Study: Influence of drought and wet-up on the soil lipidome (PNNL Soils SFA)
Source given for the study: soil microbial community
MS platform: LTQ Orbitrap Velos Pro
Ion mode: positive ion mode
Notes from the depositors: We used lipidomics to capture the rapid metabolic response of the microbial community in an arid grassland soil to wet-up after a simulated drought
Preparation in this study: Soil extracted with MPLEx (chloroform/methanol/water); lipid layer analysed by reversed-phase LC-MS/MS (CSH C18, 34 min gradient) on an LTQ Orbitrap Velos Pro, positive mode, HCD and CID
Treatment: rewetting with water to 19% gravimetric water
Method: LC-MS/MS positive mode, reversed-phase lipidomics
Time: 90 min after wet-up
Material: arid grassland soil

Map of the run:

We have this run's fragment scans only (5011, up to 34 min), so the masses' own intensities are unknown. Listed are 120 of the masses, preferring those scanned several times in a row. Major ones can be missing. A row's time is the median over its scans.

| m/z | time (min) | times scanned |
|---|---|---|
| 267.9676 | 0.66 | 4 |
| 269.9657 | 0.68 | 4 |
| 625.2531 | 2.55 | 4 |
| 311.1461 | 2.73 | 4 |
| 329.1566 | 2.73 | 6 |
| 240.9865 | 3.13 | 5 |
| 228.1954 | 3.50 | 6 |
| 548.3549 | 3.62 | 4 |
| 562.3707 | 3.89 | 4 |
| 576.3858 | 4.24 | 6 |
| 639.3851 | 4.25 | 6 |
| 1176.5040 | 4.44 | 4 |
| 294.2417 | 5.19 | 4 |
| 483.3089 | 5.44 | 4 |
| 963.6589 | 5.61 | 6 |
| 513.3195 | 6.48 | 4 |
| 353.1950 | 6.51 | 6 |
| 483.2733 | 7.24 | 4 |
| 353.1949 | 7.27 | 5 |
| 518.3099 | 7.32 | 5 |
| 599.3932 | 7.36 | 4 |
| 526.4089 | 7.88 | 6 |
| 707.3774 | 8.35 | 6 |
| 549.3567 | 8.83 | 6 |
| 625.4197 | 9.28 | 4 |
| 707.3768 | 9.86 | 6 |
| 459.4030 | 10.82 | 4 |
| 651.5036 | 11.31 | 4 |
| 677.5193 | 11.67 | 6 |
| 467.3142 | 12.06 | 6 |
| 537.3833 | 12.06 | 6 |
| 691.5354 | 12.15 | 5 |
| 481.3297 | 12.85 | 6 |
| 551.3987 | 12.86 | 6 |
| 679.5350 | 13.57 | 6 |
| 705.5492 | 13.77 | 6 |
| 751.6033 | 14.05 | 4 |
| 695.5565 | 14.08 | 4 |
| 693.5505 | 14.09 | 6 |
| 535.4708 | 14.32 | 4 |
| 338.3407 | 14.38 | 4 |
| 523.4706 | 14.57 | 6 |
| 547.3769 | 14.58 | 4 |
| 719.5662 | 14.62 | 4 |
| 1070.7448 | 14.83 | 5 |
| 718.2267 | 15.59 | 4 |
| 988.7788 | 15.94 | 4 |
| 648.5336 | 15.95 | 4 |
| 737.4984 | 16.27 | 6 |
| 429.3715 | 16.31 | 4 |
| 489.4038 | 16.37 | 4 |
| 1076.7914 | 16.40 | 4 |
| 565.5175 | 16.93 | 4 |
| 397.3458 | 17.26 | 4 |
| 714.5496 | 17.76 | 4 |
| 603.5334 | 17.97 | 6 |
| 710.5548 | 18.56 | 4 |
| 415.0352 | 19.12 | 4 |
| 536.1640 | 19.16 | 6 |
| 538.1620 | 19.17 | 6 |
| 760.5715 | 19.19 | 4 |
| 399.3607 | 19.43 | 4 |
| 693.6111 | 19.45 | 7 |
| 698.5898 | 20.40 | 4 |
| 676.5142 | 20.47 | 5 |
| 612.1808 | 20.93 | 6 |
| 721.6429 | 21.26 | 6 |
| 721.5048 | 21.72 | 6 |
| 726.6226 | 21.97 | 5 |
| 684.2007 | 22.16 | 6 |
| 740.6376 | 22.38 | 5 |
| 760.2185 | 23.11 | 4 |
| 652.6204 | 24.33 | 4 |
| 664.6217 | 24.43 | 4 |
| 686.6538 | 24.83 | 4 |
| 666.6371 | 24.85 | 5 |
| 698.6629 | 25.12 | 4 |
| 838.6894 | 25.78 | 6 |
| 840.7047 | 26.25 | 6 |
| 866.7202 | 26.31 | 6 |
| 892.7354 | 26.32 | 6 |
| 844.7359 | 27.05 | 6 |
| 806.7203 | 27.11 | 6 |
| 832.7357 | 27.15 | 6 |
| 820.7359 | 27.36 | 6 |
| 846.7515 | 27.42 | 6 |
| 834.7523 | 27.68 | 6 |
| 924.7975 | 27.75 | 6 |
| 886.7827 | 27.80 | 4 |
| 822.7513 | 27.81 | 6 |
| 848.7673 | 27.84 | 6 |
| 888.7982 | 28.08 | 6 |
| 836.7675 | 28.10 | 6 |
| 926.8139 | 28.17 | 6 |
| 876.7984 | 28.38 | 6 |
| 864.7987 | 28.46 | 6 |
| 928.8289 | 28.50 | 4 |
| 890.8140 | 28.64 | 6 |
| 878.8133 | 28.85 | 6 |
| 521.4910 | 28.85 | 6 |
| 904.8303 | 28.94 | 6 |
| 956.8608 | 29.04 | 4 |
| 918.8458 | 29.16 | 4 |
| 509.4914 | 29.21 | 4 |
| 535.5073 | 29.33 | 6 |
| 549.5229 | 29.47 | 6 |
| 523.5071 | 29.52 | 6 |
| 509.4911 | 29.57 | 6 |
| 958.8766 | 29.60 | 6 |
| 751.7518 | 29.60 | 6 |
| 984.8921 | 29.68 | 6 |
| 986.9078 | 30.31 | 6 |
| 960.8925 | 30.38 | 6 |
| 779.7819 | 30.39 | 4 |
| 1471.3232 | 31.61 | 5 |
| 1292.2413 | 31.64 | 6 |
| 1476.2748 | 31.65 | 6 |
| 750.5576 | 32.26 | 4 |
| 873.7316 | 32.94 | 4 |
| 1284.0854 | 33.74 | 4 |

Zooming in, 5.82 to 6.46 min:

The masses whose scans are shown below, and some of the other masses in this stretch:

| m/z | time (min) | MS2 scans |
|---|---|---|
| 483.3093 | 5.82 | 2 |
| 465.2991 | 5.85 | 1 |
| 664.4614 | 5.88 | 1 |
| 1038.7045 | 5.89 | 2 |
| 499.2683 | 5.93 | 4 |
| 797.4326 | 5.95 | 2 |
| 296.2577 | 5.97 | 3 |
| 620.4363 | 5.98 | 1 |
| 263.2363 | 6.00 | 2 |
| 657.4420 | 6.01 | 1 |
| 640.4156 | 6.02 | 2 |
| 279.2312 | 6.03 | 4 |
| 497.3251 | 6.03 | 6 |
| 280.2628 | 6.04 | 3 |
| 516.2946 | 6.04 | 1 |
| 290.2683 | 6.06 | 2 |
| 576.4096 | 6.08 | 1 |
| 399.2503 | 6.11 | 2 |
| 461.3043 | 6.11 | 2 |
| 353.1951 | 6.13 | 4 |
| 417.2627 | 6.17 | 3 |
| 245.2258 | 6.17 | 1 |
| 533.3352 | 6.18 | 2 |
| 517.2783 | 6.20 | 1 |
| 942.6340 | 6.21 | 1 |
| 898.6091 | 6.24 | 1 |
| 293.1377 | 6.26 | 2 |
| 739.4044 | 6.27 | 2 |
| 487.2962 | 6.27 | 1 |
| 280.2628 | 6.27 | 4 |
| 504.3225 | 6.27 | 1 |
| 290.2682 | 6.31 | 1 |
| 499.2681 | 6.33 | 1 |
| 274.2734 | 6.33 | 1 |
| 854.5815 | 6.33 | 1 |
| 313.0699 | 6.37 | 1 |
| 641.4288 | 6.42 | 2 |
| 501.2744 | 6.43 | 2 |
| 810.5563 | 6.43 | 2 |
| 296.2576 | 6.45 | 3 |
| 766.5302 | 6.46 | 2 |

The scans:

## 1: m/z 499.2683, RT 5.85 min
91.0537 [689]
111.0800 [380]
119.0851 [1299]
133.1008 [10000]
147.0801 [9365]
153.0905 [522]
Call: Best ion formula, uncertain: C29H39O7+. Confidence 0.63.
Peak assignments: 153.0905 = C9H13O2+; 147.0801 = C10H11O+; 133.1008 = C10H13+; 119.0851 = C9H11+; 91.0537 = C7H7+

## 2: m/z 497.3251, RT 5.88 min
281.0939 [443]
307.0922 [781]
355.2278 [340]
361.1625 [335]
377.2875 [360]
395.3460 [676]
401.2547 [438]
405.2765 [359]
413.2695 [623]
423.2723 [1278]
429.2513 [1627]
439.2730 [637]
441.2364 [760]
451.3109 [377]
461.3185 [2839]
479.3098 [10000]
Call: Ion formula C31H45O5+; adduct and structure open. This scan alone may not settle the call.

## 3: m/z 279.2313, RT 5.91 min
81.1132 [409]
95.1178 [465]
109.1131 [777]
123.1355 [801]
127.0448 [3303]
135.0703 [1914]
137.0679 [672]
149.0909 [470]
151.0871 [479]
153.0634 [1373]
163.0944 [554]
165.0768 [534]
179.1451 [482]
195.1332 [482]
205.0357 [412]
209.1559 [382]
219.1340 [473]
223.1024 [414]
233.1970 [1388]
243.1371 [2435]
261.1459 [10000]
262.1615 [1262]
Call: Ion formula C18H31O2+; adduct and structure open. This scan alone may not settle the call. Much of the strong signal is not assigned to this ion.

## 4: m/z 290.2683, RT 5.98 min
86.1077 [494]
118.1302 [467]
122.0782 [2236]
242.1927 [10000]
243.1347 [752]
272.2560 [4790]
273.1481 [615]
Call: Best ion formula, uncertain: C16H36NO3+. This scan alone may not settle the call. Much of the strong signal is not assigned to this ion.

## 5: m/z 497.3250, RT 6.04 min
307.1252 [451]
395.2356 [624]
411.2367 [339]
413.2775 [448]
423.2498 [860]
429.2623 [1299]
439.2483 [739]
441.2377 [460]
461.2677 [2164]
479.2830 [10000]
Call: Ion formula C31H45O5+; adduct and structure open. This scan alone may not settle the call. Much of the strong signal is not assigned to this ion.

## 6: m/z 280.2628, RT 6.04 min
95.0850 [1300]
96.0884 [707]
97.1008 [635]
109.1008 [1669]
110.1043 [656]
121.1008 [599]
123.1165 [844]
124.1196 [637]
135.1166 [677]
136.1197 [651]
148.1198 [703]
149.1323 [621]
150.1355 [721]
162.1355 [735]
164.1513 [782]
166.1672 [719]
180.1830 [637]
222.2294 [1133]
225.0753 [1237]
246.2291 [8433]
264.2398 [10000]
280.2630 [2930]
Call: Ion formula C18H34NO+; adduct and structure open. This scan alone may not settle the call. Much of the strong signal is not assigned to this ion.

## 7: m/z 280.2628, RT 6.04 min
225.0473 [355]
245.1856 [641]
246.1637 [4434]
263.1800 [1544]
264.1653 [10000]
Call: Ion formula C18H34NO+; adduct and structure open. This scan alone may not settle the call. Much of the strong signal is not assigned to this ion.

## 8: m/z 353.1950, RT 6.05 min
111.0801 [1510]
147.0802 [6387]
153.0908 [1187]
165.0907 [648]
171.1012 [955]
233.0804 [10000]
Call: C19H29O6+; most likely C19H28O6 as [M+H]+. No structure assigned.

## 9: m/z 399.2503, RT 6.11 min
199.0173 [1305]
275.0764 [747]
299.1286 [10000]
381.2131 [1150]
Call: Ion formula C18H40O7P+; adduct and structure open. This scan alone may not settle the call. Much of the strong signal is not assigned to this ion.

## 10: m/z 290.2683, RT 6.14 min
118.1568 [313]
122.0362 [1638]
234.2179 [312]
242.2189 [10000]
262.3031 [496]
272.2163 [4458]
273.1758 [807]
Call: Best ion formula, uncertain: C16H36NO3+. This scan alone may not settle the call. Much of the strong signal is not assigned to this ion.

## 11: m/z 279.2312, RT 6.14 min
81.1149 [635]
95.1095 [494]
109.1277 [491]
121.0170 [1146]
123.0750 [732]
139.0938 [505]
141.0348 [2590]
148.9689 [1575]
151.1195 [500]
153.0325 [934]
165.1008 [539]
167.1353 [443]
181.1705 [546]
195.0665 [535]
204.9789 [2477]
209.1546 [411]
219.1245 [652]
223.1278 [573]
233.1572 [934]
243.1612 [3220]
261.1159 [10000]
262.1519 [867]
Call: Ion formula C18H31O2+; adduct and structure open. This scan alone may not settle the call. Much of the strong signal is not assigned to this ion.

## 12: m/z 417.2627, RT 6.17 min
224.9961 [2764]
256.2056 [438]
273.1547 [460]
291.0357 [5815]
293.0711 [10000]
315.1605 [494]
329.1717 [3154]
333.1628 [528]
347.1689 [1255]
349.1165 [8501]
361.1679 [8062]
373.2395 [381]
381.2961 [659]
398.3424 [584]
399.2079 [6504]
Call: Ion formula C25H37O5+; adduct and structure open. This scan alone may not settle the call. Much of the strong signal is not assigned to this ion.

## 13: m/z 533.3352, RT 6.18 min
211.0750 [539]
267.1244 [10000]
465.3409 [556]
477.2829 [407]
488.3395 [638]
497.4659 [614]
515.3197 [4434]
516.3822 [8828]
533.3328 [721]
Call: Ion formula C24H55O8P2+; adduct and structure open. This scan alone may not settle the call.

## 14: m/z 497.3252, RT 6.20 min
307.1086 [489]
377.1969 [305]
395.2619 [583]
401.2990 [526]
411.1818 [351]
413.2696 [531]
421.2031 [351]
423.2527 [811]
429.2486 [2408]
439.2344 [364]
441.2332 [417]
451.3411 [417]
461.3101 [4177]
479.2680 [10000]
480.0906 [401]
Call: Ion formula C31H45O5+; adduct and structure open. This scan alone may not settle the call. Much of the strong signal is not assigned to this ion.

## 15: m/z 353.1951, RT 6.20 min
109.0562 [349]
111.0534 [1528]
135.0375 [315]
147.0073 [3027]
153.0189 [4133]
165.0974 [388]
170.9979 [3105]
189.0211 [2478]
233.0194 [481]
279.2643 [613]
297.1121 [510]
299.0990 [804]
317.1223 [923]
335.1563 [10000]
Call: Ion formula C19H29O6+; adduct and structure open. This scan alone may not settle the call. Much of the strong signal is not assigned to this ion.

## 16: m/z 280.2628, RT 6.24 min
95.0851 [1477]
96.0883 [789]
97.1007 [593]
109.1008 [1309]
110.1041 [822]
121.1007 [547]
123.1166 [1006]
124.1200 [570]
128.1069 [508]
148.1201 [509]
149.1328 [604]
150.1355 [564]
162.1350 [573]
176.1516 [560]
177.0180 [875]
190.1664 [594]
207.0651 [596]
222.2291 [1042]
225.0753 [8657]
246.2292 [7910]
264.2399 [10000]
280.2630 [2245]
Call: Best ion formula, uncertain: C18H34NO+. Much of the strong signal is not assigned to this ion.

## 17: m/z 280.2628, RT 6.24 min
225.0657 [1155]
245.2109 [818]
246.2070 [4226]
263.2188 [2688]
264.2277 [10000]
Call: Ion formula C18H34NO+; adduct and structure open. This scan alone may not settle the call. Much of the strong signal is not assigned to this ion.

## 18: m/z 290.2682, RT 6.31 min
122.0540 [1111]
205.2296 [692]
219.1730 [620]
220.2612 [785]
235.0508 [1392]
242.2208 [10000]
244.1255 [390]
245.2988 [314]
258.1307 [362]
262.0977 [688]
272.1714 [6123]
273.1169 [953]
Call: Best ion formula, uncertain: C16H36NO3+. Much of the strong signal is not assigned to this ion.

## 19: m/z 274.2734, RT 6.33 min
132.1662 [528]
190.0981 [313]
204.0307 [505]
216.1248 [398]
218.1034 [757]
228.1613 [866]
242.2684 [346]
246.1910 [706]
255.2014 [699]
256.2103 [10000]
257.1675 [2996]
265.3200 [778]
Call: Best ion formula, uncertain: C16H36NO2+. Much of the strong signal is not assigned to this ion.

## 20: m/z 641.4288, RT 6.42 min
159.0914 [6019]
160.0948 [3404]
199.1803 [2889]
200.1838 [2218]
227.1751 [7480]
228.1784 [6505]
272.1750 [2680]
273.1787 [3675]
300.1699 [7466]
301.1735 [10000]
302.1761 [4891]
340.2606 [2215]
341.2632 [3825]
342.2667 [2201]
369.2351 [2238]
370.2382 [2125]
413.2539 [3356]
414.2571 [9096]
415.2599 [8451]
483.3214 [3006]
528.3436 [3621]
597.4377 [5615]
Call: Neutral losses: CO2 to 597.4377. Small ions: 159.0914 C10H11N2+. Formula: undetermined. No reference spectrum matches.

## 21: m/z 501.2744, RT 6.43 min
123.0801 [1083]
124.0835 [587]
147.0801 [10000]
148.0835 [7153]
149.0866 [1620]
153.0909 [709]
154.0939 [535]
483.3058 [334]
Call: Small ions: 153.0909 C9H13O2+, 123.0801 C8H11O+. Formula: undetermined. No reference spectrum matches.

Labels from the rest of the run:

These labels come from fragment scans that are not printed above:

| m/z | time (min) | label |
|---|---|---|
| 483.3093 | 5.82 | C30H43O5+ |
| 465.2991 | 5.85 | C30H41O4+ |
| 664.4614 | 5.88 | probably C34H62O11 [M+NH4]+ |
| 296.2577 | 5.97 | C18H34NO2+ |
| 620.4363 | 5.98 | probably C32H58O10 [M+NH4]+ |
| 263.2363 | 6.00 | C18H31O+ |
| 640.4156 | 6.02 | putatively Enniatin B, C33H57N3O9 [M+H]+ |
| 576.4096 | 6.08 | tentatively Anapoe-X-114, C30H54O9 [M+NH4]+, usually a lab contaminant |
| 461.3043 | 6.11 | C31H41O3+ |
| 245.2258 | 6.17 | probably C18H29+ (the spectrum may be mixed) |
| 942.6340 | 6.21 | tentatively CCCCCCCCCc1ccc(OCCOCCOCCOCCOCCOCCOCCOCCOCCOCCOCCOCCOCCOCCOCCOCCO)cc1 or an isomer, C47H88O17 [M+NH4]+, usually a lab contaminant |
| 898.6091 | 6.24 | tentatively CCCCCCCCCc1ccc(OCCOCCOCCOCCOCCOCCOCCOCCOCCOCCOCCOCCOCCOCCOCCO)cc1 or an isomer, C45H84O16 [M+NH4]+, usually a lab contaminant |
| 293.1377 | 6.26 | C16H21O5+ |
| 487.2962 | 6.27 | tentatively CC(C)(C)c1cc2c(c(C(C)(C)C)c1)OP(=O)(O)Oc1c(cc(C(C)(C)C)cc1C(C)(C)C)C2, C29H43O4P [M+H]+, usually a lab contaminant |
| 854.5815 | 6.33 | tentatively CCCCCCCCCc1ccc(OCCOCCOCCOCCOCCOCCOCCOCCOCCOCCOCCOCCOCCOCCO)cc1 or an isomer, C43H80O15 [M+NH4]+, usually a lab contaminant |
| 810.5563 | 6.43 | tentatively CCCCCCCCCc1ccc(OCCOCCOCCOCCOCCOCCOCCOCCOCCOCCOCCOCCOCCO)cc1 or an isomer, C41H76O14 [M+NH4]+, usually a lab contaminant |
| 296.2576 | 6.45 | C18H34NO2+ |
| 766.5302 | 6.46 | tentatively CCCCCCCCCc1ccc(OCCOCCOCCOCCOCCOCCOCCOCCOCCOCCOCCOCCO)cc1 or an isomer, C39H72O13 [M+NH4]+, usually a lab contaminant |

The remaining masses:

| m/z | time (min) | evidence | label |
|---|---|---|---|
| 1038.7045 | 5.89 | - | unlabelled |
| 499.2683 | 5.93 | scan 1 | tentatively C29H39O7+ |
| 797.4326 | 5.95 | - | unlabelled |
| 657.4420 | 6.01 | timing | probably [M+NH4]+ of the molecule that gives 640.4156 (putatively Enniatin B) |
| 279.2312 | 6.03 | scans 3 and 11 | probably C18H31O2+ (the spectrum may be mixed) |
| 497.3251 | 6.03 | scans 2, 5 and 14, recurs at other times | probably C31H45O5+ (perhaps background, or a peak's tail) |
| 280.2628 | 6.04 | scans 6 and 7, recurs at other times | probably C18H34NO+ (the spectrum may be mixed) (perhaps background, or a peak's tail) |
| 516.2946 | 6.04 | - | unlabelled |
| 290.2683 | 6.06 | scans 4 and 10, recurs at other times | tentatively C16H36NO3+ (the spectrum may be mixed) (perhaps background, or a peak's tail) |
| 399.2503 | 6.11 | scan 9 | probably C18H40O7P+ (the spectrum may be mixed) |
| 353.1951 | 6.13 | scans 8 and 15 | probably C19H28O6 [M+H]+ |
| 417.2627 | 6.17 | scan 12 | probably C25H37O5+ (the spectrum may be mixed) |
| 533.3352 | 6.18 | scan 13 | probably C24H55O8P2+ |
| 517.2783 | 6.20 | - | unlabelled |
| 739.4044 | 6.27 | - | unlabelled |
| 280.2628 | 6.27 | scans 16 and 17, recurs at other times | tentatively C18H34NO+ (the spectrum may be mixed) (perhaps background, or a peak's tail) |
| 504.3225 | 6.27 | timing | probably [M+NH4]+ of the molecule that gives 487.2962 (C29H43O4P), usually a lab contaminant |
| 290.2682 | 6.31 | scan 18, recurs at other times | tentatively C16H36NO3+ (the spectrum may be mixed) (perhaps background, or a peak's tail) |
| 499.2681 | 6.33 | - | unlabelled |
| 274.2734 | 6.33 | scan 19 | tentatively C16H36NO2+ (the spectrum may be mixed) |
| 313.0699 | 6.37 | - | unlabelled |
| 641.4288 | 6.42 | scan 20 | unlabelled |
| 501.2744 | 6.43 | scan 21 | unlabelled |

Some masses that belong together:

- At 6.02 min, 2 masses probably come from one molecule, putatively Enniatin B (C33H57N3O9): 640.4156 [M+H]+ and 657.4420 [M+NH4]+.
- At 6.27 min, 2 masses probably come from one molecule, tentatively CC(C)(C)c1cc2c(c(C(C)(C)C)c1)OP(=O)(O)Oc1c(cc(C(C)(C)C)cc1C(C)(C)C)C2 (C29H43O4P), usually a lab contaminant: 487.2962 [M+H]+ and 504.3225 [M+NH4]+.